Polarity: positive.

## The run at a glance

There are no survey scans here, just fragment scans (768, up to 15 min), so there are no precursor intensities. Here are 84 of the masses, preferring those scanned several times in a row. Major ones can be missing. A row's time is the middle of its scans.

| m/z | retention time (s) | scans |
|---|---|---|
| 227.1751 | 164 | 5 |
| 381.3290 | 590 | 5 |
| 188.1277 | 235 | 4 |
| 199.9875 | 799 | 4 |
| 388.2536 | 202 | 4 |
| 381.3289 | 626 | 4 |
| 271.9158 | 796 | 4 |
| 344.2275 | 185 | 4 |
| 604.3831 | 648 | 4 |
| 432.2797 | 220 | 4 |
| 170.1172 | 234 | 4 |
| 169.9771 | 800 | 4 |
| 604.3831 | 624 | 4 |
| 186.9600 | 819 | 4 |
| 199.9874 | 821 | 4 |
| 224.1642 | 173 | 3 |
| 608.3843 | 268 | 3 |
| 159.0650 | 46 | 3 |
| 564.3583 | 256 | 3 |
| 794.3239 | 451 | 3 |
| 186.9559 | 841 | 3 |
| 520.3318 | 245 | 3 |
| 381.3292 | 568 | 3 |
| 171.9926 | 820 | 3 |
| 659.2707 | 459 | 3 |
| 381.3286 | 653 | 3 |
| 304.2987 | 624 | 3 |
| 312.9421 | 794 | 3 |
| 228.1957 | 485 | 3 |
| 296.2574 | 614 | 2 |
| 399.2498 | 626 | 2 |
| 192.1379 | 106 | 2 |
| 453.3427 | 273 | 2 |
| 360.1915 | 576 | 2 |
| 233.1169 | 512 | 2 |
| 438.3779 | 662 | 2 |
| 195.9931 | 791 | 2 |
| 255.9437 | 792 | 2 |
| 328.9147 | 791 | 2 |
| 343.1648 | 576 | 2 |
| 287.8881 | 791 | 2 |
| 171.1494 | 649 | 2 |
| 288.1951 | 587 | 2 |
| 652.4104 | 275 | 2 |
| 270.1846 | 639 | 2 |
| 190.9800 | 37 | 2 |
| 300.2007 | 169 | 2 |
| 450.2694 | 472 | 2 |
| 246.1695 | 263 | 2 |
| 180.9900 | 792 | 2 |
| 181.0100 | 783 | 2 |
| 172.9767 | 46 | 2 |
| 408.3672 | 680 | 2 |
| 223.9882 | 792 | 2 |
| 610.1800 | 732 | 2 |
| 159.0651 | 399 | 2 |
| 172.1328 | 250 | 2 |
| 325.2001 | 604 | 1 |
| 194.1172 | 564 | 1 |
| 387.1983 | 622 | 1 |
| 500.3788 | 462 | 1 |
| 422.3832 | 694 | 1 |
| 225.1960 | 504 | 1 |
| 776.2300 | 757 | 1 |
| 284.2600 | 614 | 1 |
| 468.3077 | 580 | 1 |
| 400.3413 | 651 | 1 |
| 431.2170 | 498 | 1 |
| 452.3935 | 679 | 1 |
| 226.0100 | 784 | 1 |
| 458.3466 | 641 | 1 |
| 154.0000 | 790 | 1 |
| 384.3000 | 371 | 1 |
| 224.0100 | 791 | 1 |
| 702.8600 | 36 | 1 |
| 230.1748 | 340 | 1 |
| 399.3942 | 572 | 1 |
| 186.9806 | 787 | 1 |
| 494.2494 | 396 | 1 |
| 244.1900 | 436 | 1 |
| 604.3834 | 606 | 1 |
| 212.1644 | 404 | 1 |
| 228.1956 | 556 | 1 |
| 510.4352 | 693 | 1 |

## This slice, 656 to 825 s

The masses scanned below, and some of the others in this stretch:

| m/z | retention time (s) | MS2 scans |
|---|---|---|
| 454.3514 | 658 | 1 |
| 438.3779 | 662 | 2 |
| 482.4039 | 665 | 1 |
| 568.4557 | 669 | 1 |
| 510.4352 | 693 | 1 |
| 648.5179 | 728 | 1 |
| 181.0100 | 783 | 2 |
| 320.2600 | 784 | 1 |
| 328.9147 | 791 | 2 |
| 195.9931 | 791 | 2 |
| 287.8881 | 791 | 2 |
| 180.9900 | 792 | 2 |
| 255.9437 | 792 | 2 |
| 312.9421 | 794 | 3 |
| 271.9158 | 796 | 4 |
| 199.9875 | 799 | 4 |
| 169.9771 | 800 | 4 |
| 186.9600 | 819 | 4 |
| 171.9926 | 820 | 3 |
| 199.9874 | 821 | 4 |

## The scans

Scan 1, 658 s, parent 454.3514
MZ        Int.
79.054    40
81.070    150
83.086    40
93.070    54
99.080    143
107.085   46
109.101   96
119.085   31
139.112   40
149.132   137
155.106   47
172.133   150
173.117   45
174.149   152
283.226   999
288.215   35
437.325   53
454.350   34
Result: Best ion formula, uncertain: C26H48NO5+.

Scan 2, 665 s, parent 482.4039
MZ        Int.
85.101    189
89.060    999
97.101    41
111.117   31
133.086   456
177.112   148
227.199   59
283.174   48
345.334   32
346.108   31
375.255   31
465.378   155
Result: Ion C25H56NO7+, likely [M+NH4]+ of C25H52O7; structure open. Class: Organooxygen compounds.

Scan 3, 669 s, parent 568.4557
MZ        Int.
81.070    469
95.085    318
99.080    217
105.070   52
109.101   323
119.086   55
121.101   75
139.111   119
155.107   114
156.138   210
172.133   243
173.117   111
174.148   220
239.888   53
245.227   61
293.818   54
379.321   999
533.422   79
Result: Ion formula C33H62NO6+; adduct and structure open.

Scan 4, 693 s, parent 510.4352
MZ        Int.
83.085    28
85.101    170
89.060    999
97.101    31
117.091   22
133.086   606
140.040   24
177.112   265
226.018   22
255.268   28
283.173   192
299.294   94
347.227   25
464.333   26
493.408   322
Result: Ion C27H60NO7+, likely [M+NH4]+ of C27H56O7; structure open. Class: Organooxygen compounds.
Possible structures for C27H56O7 [M+NH4]+ (probability): CCCCCCCCCCCCCCCOCCOCCOCCOCCOCCOCCO, p=0.50; none of these, p=0.50

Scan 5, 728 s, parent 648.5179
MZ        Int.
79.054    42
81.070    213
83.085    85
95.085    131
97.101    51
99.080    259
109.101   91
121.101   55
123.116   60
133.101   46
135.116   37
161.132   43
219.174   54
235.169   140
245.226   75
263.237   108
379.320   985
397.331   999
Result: Ion C39H70NO6+, likely [M+NH4]+ of C39H66O6; structure open.

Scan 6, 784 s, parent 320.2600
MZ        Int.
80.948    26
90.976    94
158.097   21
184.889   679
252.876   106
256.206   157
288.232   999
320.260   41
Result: Ion C20H34NO2+, likely [M+H]+ of C20H33NO2; structure open.

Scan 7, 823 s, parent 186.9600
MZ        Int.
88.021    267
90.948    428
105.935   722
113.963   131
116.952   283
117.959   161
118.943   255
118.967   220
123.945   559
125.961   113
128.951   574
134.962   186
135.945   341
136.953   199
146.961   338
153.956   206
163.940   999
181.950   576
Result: Likely inorganic or metal-containing ion.

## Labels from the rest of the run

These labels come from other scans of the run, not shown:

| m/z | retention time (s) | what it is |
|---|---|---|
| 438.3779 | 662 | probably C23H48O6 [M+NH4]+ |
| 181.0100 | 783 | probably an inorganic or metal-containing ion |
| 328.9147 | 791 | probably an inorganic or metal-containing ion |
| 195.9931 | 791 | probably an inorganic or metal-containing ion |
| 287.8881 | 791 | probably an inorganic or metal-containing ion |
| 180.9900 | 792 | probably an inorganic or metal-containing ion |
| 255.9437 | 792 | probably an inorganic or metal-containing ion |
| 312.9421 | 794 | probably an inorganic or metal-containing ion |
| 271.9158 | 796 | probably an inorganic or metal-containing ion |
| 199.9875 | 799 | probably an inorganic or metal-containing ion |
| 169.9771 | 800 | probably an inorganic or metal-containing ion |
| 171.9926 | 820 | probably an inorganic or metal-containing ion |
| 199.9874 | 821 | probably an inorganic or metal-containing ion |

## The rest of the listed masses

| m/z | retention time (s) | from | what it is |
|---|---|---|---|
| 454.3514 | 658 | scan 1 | tentatively C26H48NO5+ |
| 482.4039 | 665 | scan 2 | probably C25H52O7 [M+NH4]+ |
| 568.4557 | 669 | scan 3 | C33H62NO6+ |
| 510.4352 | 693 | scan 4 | probably C27H56O7 [M+NH4]+ |
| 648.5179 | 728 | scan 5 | probably C39H66O6 [M+NH4]+ |
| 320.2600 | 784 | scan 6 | probably C20H33NO2 [M+H]+ |
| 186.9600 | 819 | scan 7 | probably an inorganic or metal-containing ion |